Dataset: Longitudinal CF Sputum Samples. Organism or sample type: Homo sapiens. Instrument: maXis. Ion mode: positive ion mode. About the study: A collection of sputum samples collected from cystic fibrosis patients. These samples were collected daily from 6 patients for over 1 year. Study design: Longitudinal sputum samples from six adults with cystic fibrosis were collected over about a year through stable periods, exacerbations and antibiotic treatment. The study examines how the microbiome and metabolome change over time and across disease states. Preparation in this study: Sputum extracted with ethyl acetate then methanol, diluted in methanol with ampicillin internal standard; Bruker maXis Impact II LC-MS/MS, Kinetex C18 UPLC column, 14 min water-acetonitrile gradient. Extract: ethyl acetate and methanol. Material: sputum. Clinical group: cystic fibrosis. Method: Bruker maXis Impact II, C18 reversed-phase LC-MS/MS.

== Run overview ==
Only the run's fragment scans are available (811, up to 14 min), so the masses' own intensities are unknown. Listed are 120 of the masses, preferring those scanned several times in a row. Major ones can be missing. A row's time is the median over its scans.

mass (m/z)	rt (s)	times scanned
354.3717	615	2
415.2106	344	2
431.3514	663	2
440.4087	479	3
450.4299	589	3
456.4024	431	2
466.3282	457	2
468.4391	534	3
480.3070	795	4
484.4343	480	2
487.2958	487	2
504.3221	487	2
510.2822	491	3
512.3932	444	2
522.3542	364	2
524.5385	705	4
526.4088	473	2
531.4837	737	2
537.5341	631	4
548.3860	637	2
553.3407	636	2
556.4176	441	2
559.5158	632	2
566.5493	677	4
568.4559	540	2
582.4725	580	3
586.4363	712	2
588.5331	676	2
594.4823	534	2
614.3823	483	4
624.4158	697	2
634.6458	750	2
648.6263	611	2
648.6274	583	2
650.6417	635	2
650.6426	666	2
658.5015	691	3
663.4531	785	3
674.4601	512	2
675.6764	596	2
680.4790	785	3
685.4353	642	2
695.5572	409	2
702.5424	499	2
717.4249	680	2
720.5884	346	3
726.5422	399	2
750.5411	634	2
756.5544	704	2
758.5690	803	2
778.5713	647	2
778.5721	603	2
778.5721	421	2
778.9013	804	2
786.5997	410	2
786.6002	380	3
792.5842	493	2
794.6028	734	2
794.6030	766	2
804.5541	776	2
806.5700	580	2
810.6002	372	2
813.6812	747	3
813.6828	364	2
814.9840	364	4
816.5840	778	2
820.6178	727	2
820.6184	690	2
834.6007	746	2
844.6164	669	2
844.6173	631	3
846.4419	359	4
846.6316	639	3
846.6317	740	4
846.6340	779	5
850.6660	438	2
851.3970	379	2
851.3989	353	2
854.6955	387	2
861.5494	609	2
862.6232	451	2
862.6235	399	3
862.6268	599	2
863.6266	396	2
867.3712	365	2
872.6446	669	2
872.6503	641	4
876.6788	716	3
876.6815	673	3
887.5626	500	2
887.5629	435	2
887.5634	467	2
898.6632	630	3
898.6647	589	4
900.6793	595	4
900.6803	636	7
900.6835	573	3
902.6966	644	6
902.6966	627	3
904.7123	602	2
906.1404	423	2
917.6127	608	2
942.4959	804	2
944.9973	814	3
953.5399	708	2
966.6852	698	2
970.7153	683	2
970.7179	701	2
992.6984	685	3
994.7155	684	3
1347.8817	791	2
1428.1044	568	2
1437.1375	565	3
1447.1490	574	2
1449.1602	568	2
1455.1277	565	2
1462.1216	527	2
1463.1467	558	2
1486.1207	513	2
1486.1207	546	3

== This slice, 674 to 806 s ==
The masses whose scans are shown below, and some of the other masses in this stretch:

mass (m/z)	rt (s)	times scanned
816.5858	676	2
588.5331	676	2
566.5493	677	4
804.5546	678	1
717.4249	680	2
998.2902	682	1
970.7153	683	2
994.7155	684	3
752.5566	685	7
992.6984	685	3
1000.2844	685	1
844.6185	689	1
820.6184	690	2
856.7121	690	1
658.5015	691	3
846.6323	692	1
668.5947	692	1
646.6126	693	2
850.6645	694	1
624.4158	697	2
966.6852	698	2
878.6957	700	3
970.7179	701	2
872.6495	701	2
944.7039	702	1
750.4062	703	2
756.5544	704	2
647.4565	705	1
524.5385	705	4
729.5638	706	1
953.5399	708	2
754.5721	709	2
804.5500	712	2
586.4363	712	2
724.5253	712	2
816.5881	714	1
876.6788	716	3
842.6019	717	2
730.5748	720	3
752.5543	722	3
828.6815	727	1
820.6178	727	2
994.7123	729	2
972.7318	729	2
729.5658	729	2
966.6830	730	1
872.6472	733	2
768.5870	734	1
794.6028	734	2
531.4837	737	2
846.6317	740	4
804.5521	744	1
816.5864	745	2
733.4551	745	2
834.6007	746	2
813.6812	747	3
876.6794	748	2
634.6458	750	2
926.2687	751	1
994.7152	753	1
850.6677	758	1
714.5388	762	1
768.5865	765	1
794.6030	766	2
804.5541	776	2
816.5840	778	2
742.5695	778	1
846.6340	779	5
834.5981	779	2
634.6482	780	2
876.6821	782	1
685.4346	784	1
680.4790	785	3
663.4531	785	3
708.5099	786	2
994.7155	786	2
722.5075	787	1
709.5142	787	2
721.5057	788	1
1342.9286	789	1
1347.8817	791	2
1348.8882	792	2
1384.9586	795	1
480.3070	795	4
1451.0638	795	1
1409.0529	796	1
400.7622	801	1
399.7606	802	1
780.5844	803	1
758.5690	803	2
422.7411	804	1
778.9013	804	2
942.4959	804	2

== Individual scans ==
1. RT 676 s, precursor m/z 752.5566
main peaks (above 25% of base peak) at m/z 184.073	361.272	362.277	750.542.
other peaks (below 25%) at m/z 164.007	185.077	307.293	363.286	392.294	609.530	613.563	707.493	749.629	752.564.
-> Tentative composition C43H79NO7P+. Confidence 0.78.
Assigned peaks: 361.272 = C23H37O3+; 363.286 = C23H39O3+; 707.493 = C41H72O7P+ loss of C2H7N; 752.564 = precursor

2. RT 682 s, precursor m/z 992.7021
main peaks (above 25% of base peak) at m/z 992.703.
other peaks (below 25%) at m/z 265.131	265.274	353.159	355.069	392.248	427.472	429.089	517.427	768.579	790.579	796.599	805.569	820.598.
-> Likely the lipid Hex2Cer 42:3;O2 (C54H99NO13, [M+Na]+). This ion alone may not settle the call. Confidence 0.81.

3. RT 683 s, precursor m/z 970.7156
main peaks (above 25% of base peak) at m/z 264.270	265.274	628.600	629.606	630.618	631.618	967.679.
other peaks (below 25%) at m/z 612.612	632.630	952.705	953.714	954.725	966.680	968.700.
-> Comes out with scan 2, and together they fit one molecule, C54H99NO13, as [M+Na]+ there and [M+H]+ here. So this ion is probably C54H100NO13+.
Assigned peaks: 264.270 = C18H34N+; 612.612 = C42H78NO+; 628.600 = C42H78NO2+; 629.606 = C39H81O5+; 630.618 = C42H80NO2+; 632.630 = C42H82NO2+; 952.705 = C54H98NO12+ loss of H2O

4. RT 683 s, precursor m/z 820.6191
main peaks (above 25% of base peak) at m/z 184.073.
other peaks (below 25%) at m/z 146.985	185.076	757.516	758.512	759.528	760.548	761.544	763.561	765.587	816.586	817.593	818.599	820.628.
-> Likely formula C48H86NO7P ([M+H]+, ion C48H87NO7P+). Confidence 0.84. Class: Glycerophospholipids. A better scan would help confirm this.
Assigned peaks: 761.544 = C45H78O7P+ loss of C3H9N; 763.561 = C45H80O7P+ loss of C3H7N; 820.628 = precursor

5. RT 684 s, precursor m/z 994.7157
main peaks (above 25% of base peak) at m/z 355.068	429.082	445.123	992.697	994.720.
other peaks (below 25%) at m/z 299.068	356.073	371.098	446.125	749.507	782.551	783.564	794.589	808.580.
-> Ion formula C54H101NNaO13+; adduct and structure open. This ion alone may not settle the call.

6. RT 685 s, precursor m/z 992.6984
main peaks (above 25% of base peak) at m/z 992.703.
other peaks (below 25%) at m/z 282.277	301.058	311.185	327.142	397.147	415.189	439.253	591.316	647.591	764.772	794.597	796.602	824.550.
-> Likely the lipid Hex2Cer 42:3;O2 (C54H99NO13, [M+Na]+). This ion alone may not settle the call. Confidence 0.78.
Assigned peaks: 282.277 = C18H36NO+; 439.253 = C20H39O10+; 591.316 = C30H48NaO10+; 794.597 = C42H84NO12+; 796.602 = C47H83NNaO7+; 992.703 = precursor

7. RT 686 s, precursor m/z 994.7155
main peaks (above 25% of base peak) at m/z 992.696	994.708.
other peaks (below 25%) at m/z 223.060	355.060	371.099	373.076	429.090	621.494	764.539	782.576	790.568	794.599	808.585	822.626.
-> Tentative composition C54H101NNaO13+. This ion alone may not settle the call.

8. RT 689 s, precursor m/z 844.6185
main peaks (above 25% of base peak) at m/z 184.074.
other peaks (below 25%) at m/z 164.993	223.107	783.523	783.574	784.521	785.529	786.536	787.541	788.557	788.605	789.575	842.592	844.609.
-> Likely formula C50H86NO7P ([M+H]+, ion C50H87NO7P+). A better scan would help confirm this. Confidence 0.71.
Assigned peaks: 164.993 = C4H6O5P+; 223.107 = C9H20O4P+; 786.536 = C46H77NO7P+ loss of C4H10; 788.557 = C46H79NO7P+ loss of C4H8; 789.575 = C47H82O7P+ loss of C3H5N

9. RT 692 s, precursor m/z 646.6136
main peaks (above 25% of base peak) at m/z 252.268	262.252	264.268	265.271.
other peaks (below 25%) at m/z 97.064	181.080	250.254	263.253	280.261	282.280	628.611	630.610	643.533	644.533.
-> ceramide; Cer 42:3;O2; C42H79NO3; [M+H]+.
Assigned peaks: 97.064 = C6H9O+; 250.254 = C17H32N+; 252.268 = C17H34N+; 262.252 = C18H32N+; 264.268 = C18H34N+; 280.261 = C18H34NO+; 282.280 = C18H36NO+

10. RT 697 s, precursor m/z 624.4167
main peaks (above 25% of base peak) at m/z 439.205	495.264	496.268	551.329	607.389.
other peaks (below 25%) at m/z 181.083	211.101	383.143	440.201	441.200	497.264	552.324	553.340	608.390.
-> Tentative composition C38H59NO4P+. Confidence 0.64.
Ranked candidates for C38H55O4P [M+NH4]+: CC(C)(C)c1ccc(OP(=O)(Oc2ccc(C(C)(C)C)cc2C(C)(C)C)Oc2ccc(C(C)(C)C)cc2C(C)(C)C)cc1 (in silico), p=17%; other, p=83%
Assigned peaks: 383.143 = C22H24O4P+; 439.205 = C26H32O4P+; 440.201 = C25H31NO4P+; 495.264 = C30H40O4P+; 551.329 = C34H48O4P+ loss of C4H11N; 552.324 = C33H47NO4P+ loss of C5H12; 553.340 = C34H50O4P+ loss of C4H9N; 607.389 = C38H56O4P+ loss of NH3

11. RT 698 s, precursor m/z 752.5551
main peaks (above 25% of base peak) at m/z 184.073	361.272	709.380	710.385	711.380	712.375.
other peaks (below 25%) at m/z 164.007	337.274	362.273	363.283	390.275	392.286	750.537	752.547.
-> Tentative composition C43H79NO7P+. Some main peaks are unassigned, so the spectrum may be mixed.

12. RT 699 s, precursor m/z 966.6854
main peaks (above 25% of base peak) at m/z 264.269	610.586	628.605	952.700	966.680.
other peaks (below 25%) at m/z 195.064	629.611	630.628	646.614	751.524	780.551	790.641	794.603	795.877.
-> Likely the lipid Hex2Cer 42:5;O2 (C54H95NO13, [M+H]+). A better scan would help confirm this. Confidence 0.70.
Assigned peaks: 195.064 = C10H11O4+; 264.269 = C18H34N+; 610.586 = C42H76NO+; 628.605 = C42H78NO2+; 646.614 = C42H80NO3+; 751.524 = C39H75O13+; 780.551 = C40H78NO13+; 790.641 = C44H88NO10+; 794.603 = C42H84NO12+; 966.680 = precursor

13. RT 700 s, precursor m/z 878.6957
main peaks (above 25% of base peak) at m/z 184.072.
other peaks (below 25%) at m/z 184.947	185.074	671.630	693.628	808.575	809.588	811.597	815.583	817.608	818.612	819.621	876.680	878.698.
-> Likely formula C52H96NO7P ([M+H]+, ion C52H97NO7P+). Confidence 0.79.
Assigned peaks: 819.621 = C49H88O7P+ loss of C3H9N; 878.698 = precursor

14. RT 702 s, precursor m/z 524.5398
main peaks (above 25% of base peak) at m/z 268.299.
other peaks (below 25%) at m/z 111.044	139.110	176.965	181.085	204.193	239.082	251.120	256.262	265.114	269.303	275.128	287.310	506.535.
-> Likely formula C34H69NO2 ([M+H]+, ion C34H70NO2+). Confidence 0.76.
Assigned peaks: 256.262 = C16H34NO+; 268.299 = C18H38N+

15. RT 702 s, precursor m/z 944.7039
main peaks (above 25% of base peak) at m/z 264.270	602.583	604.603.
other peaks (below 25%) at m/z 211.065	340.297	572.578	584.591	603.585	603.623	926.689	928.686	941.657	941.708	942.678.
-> [M+H]+ of Hex2Cer 40:2;O2, C52H97NO13. Confidence 0.91.
Assigned peaks: 264.270 = C18H34N+; 340.297 = C24H38N+; 572.578 = C39H74NO+; 584.591 = C37H78NO3+; 602.583 = C40H76NO2+; 604.603 = C40H78NO2+; 926.689 = C52H96NO12+ loss of H2O

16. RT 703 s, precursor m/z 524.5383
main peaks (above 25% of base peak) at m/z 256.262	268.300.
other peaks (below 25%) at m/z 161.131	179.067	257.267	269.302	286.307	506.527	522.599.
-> Likely formula C34H69NO2 ([M+H]+, ion C34H70NO2+). Confidence 0.94.
Ranked candidates for C34H69NO2 [M+H]+: N-[(2S,3R)-3-hydroxyoctadecan-2-yl]hexadecanamide, CCCCCCCCCCCCCCCC(=O)NC(C)C(O)CCCCCCCCCCCCCCC, p=11%; other, p=89%
Assigned peaks: 256.262 = C16H34NO+; 268.300 = C18H38N+; 506.527 = C34H68NO+ loss of H2O

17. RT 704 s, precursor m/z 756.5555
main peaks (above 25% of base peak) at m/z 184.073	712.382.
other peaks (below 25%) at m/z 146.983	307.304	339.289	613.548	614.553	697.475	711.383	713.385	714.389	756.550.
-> Tentative composition C42H79NO8P+. A better scan would help confirm this. Confidence 0.79.
Assigned peaks: 146.983 = C4H4O4P+; 697.475 = C39H70O8P+ loss of C3H9N; 756.550 = precursor

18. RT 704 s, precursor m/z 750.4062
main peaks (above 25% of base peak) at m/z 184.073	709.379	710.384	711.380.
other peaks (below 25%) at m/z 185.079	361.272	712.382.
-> Candidate ion formulas, none certain: C39H60NO13+ 0.15.

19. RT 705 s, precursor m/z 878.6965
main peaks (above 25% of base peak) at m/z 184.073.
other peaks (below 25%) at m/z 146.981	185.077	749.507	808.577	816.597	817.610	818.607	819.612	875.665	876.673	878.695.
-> Likely the lipid PC O-44:5 (C52H96NO7P, [M+H]+). A better scan would help confirm this. Confidence 0.71.

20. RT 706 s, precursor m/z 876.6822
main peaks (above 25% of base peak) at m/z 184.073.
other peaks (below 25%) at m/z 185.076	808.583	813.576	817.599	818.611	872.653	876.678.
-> Likely formula C52H94NO7P ([M+H]+, ion C52H95NO7P+). Confidence 0.84.

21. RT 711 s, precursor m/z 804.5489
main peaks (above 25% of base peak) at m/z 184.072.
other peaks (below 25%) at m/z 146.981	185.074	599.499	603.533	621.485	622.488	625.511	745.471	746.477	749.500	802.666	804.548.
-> Ion formula C44H80NNaO8P+; adduct and structure open. Confidence 0.98.
Assigned peaks: 146.981 = C2H5NaO4P+; 745.471 = C41H71NaO8P+ loss of C3H9N; 746.477 = C40H70NNaO8P+ loss of C4H10; 804.548 = precursor

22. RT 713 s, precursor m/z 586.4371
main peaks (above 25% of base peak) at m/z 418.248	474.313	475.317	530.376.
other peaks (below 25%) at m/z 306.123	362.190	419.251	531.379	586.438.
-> Likely formula C36H60NO3P ([M+H]+, ion C36H61NO3P+). Confidence 0.82. Class: Benzene and substituted derivatives.
Ranked candidates for C36H60NO3P [M+H]+: CCCCN(CCCC)P(=O)(Oc1ccc(C(C)(C)C)cc1C(C)(C)C)Oc1ccc(C(C)(C)C)cc1C(C)(C)C (in silico), p=11%; CC(C)(C)c1cc(C(C)(C)C)c(OP(N)(=O)Oc2c(C(C)(C)C)cc(C(C)(C)C)cc2C(C)(C)C)c(C(C)(C)C)c1 (in silico), p=3%; other, p=86%
Assigned peaks: 362.190 = C20H29NO3P+; 418.248 = C24H37NO3P+; 474.313 = C28H45NO3P+; 530.376 = C32H53NO3P+ loss of C4H8; 586.438 = precursor

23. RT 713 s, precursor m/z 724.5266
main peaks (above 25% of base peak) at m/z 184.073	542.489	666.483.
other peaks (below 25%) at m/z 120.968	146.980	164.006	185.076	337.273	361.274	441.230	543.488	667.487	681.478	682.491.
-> Tentative composition C41H75NO7P+.
Assigned peaks: 120.968 = C2H2O4P+; 337.273 = C21H37O3+; 361.274 = C23H37O3+; 542.489 = C36H64NO2+; 666.483 = C38H69NO6P+ loss of C3H6O; 681.478 = C39H70O7P+ loss of C2H5N

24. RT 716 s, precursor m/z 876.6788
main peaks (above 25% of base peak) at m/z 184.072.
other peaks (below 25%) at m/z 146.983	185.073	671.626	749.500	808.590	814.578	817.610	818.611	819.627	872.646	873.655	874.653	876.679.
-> Likely formula C52H94NO7P ([M+H]+, ion C52H95NO7P+). A better scan would help confirm this. Confidence 0.75.
Assigned peaks: 146.983 = C4H4O4P+; 817.610 = C49H86O7P+ loss of C3H9N; 818.611 = C48H85NO7P+ loss of C4H10; 876.679 = precursor

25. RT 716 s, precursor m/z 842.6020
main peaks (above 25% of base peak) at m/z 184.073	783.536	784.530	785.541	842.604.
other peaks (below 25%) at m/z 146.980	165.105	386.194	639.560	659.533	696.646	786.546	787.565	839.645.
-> Tentative composition C48H86NNaO7P+. This ion alone may not settle the call. Confidence 0.90.
Assigned peaks: 784.530 = C44H76NNaO7P+ loss of C4H10; 785.541 = C45H79NaO7P+ loss of C3H7N; 842.604 = precursor

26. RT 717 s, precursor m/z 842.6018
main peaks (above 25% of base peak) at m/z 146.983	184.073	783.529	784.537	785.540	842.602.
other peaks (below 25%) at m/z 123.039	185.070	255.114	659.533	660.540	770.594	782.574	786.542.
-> Ion formula C48H86NNaO7P+; adduct and structure open. Confidence 0.96. Class: Glycerophospholipids. This ion alone may not settle the call.
Assigned peaks: 146.983 = C4H4O4P+; 782.574 = C46H82NNaO5P+ loss of C2H4O2; 783.529 = C45H77NaO7P+ loss of C3H9N; 785.540 = C45H79NaO7P+ loss of C3H7N; 842.602 = precursor

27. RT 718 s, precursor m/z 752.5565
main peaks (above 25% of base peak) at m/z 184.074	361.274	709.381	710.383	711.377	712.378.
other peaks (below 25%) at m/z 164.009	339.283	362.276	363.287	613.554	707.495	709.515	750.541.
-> Ion formula C41H80NNaO7P+; adduct and structure open. This ion alone may not settle the call. Some main peaks are unassigned, so the spectrum may be mixed.

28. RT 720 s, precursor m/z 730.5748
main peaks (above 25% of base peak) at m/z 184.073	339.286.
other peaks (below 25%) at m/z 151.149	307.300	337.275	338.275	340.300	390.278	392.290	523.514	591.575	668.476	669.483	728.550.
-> Tentative composition C41H81NO7P+.
Assigned peaks: 151.149 = C11H19+; 307.300 = C21H39O+; 337.275 = C21H37O3+; 339.286 = C21H39O3+; 340.300 = C24H38N+

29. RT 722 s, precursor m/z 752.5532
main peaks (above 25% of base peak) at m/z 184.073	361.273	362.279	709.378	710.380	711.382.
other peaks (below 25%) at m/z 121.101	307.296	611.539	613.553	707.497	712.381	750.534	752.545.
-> Ion formula C41H80NNaO7P+; adduct and structure open. Confidence 0.98. Class: Glycerophospholipids. This ion alone may not settle the call.
Assigned peaks: 121.101 = C9H13+; 307.296 = C19H40NaO+; 611.539 = C39H72NaO3+; 613.553 = C39H74NaO3+; 707.497 = C39H73NaO7P+ loss of C2H7N

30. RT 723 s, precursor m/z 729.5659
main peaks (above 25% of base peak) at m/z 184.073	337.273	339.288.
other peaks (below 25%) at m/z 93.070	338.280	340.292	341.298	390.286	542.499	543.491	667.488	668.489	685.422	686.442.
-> Tentative composition C41H79NO7P+. The selected precursor is its M+1 isotope peak. Confidence 0.76.

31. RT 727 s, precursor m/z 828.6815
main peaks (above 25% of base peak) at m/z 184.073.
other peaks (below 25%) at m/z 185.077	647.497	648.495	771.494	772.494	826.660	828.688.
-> Level 3: PC O-40:2 | C48H94NO7P | [M+H]+.
Assigned peaks: 647.497 = C36H72O7P+; 648.495 = C35H71NO7P+; 828.688 = precursor

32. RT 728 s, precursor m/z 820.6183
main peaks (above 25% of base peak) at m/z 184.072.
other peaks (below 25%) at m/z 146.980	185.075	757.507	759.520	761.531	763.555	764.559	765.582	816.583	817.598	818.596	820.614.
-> A weak lead: PC O-40:6, C48H86NO7P, [M+H]+. A better scan would help confirm this. Confidence 0.69.
Assigned peaks: 763.555 = C45H80O7P+ loss of C3H7N; 765.582 = C45H82O7P+ loss of C3H5N; 820.614 = precursor

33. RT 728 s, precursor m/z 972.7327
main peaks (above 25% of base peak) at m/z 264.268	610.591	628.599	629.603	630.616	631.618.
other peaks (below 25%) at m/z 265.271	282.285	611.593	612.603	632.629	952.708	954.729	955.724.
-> Likely formula C54H101NO13 ([M+H]+, ion C54H102NO13+). Confidence 0.90. Class: Sphingolipids.
Assigned peaks: 264.268 = C18H34N+; 610.591 = C42H76NO+; 611.593 = C39H79O4+; 612.603 = C42H78NO+; 628.599 = C42H78NO2+; 630.616 = C42H80NO2+; 632.629 = C42H82NO2+; 954.729 = C54H100NO12+ loss of H2O

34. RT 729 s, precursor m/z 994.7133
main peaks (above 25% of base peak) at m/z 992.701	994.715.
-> Tentative composition C54H101NNaO13+. This ion alone may not settle the call.

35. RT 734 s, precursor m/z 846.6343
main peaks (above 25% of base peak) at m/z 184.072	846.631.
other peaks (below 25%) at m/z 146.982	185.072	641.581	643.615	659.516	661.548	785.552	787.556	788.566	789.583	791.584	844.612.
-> Likely the lipid PC O-42:7 (C50H88NO7P, [M+H]+). A better scan would help confirm this. Confidence 0.72.
Assigned peaks: 659.516 = C41H72O4P+; 787.556 = C47H80O7P+ loss of C3H9N; 789.583 = C47H82O7P+ loss of C3H7N; 846.631 = precursor

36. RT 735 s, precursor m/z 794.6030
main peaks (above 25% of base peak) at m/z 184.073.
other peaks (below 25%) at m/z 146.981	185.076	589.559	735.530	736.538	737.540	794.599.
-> A weak lead: PC O-38:5, C46H84NO7P, [M+H]+. A better scan would help confirm this. Confidence 0.66.
Assigned peaks: 735.530 = C43H76O7P+ loss of C3H9N; 737.540 = C43H78O7P+ loss of C3H7N; 794.599 = precursor

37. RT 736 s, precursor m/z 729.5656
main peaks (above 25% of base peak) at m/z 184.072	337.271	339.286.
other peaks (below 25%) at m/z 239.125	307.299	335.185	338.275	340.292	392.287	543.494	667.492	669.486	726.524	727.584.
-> Not annotated.

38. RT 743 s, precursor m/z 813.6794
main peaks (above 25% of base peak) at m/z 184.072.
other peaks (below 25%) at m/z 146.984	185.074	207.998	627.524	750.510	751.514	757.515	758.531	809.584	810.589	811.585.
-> Likely formula C47H93N2O6P ([M+H]+, ion C47H94N2O6P+). Confidence 0.90.
Assigned peaks: 146.984 = C4H4O4P+

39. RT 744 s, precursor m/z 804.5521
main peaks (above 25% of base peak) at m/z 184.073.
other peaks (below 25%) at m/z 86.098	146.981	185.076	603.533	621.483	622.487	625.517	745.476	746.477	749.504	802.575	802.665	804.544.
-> [M+H]+ of PC 38:7, C46H78NO8P. Confidence 0.91.
Assigned peaks: 603.533 = C39H71O4+; 745.476 = C43H70O8P+ loss of C3H9N; 749.504 = C43H74O8P+ loss of C3H5N; 804.544 = precursor

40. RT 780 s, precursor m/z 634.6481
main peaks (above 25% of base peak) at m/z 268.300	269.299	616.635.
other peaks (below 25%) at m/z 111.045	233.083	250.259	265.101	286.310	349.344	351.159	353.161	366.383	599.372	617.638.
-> Ion formula C42H84NO2+; adduct and structure open. Confidence 0.96.
Assigned peaks: 111.045 = C6H7O2+; 268.300 = C18H38N+; 286.310 = C18H40NO+; 349.344 = C24H45O+; 616.635 = C42H82NO+ loss of H2O

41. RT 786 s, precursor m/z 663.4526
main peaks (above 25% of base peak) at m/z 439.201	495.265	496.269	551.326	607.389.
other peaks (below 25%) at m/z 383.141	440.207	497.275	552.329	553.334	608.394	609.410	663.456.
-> Tris(2,4-di-tert-butylphenyl)phosphate, C42H63O4P, [M+H]+, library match (level 2). SMILES CC(C)(C)c1ccc(OP(=O)(Oc2ccc(C(C)(C)C)cc2C(C)(C)C)Oc2ccc(C(C)(C)C)cc2C(C)(C)C)c(C(C)(C)C)c1.
Assigned peaks: 383.141 = C22H24O4P+; 439.201 = C26H32O4P+; 495.265 = C30H40O4P+; 551.326 = C34H48O4P+; 607.389 = C38H56O4P+ loss of C4H8; 663.456 = precursor

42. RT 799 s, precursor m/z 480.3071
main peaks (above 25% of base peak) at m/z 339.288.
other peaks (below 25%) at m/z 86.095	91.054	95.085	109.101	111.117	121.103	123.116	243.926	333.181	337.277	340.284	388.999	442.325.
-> LPE 18:1, C23H46NO7P, [M+H]+; lysophosphatidylethanolamine by its class-specific fragments.
Assigned peaks: 91.054 = C7H7+; 95.085 = C7H11+; 109.101 = C8H13+; 111.117 = C8H15+; 123.116 = C9H15+; 333.181 = C16H30O5P+; 339.288 = C21H39O3+; 340.284 = C20H38NO3+

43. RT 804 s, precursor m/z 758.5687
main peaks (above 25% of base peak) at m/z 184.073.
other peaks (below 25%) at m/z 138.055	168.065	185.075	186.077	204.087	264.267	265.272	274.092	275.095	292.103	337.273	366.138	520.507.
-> PC 34:2, C42H80NO8P, [M+H]+; phosphatidylcholine by its class-specific fragments.
Assigned peaks: 138.055 = C7H8NO2+; 168.065 = C8H10NO3+; 204.087 = C8H14NO5+; 264.267 = C18H34N+; 337.273 = C21H37O3+; 520.507 = C34H66NO2+

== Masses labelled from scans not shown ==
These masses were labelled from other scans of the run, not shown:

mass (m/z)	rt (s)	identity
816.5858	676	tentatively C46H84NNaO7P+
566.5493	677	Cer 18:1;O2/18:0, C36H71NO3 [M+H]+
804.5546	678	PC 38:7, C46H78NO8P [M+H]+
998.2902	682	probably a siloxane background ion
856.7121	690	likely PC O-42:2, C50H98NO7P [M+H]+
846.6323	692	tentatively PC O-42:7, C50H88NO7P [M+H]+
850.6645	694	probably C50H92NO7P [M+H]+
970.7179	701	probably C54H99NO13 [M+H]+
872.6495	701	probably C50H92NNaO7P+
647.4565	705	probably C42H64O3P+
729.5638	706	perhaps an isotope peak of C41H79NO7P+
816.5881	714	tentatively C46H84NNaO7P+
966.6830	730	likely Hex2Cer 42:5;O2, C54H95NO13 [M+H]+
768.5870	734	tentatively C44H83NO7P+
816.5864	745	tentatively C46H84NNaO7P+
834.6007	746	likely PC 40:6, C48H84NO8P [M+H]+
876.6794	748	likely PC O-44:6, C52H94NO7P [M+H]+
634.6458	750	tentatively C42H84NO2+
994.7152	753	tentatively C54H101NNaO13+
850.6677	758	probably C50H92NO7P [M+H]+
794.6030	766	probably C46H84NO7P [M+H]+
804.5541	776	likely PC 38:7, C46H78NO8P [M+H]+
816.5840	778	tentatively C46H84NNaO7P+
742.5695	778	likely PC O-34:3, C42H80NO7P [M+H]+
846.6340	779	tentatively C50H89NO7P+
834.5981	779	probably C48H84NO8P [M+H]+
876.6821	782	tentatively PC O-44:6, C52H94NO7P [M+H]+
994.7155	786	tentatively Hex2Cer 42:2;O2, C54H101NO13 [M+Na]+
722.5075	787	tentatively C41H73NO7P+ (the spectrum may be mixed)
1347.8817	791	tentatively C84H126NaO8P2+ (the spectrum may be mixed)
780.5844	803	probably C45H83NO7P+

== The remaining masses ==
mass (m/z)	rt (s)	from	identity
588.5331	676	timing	probably [M+Na]+ of the molecule that gives 566.5493 (Cer 18:1;O2/18:0)
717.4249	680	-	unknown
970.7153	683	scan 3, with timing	probably [M+H]+ of the molecule that gives 992.6984 (likely Hex2Cer 42:3;O2)
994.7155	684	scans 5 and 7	probably C54H101NNaO13+
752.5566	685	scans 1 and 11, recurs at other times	tentatively C43H79NO7P+ (perhaps background, or a peak's tail)
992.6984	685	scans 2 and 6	likely Hex2Cer 42:3;O2, C54H99NO13 [M+Na]+
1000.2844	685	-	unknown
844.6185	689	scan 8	probably C50H86NO7P [M+H]+
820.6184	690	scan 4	probably C48H86NO7P [M+H]+
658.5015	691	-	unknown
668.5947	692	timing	probably [M+Na]+ of the molecule that gives 646.6126 (Cer 42:3;O2)
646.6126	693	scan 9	Cer 42:3;O2, C42H79NO3 [M+H]+
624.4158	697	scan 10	tentatively C38H59NO4P+
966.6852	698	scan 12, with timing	likely Hex2Cer 42:5;O2, C54H95NO13 [M+H]+, though it may just be [M+Na]+ of the molecule that gives 944.7039 (Hex2Cer 40:2;O2)
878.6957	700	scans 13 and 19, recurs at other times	likely PC O-44:5, C52H96NO7P [M+H]+ (perhaps background, or a peak's tail)
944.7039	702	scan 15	Hex2Cer 40:2;O2, C52H97NO13 [M+H]+
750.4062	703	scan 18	unknown
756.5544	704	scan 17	tentatively C42H79NO8P+
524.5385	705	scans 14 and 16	probably C34H69NO2 [M+H]+
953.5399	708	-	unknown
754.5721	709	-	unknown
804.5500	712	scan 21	C44H80NNaO8P+
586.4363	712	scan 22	probably C36H60NO3P [M+H]+
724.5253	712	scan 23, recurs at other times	tentatively C41H75NO7P+ (perhaps background, or a peak's tail)
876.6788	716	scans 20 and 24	probably C52H94NO7P [M+H]+
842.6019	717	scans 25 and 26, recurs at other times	tentatively C48H86NNaO7P+ (perhaps background, or a peak's tail)
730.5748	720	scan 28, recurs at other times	tentatively C41H81NO7P+ (perhaps background, or a peak's tail)
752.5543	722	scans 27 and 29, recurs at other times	probably C41H80NNaO7P+ (the spectrum may be mixed) (perhaps background, or a peak's tail)
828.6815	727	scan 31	PC O-40:2, C48H94NO7P [M+H]+
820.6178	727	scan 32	tentatively PC O-40:6, C48H86NO7P [M+H]+
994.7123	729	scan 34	tentatively C54H101NNaO13+
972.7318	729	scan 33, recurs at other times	probably C54H101NO13 [M+H]+ (perhaps background, or a peak's tail)
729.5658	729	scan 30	perhaps an isotope peak of C41H79NO7P+
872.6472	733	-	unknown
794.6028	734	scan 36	tentatively PC O-38:5, C46H84NO7P [M+H]+
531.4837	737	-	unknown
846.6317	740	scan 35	likely PC O-42:7, C50H88NO7P [M+H]+
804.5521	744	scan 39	PC 38:7, C46H78NO8P [M+H]+
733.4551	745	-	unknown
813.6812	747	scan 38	probably C47H93N2O6P [M+H]+
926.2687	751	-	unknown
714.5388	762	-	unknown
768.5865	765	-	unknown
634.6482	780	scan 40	C42H84NO2+
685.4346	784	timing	probably [M+Na]+ of the molecule that gives 663.4531 (putatively Tris(2,4-di-tert-butylphenyl)phosphate), usually a lab contaminant
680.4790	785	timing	probably [M+NH4]+ of the molecule that gives 663.4531 (putatively Tris(2,4-di-tert-butylphenyl)phosphate), usually a lab contaminant
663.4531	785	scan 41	putatively Tris(2,4-di-tert-butylphenyl)phosphate, C42H63O4P [M+H]+, usually a lab contaminant
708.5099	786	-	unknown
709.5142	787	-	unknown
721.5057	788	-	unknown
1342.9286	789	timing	probably [2M+NH4]+ of the molecule that gives 663.4531 (putatively Tris(2,4-di-tert-butylphenyl)phosphate), usually a lab contaminant
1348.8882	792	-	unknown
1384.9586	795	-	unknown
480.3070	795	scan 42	LPE 18:1, C23H46NO7P [M+H]+
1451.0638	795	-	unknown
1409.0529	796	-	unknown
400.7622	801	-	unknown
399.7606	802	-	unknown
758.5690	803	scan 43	PC 34:2, C42H80NO8P [M+H]+
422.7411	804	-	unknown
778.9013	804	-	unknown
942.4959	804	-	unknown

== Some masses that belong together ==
- At 677 s, 2 masses probably come from one molecule, Cer 18:1;O2/18:0 (C36H71NO3): 566.5493 [M+H]+ and 588.5331 [M+Na]+.
- At 685 s, 2 masses probably come from one molecule, likely Hex2Cer 42:3;O2 (C54H99NO13): 992.6984 [M+Na]+ and 970.7153 [M+H]+.
- At 693 s, 2 masses probably come from one molecule, Cer 42:3;O2 (C42H79NO3): 646.6126 [M+H]+ and 668.5947 [M+Na]+.
- At 785 s, 4 masses probably come from one molecule, putatively Tris(2,4-di-tert-butylphenyl)phosphate (C42H63O4P), usually a lab contaminant: 663.4531 [M+H]+, 685.4346 [M+Na]+, 680.4790 [M+NH4]+ and 1342.9286 [2M+NH4]+.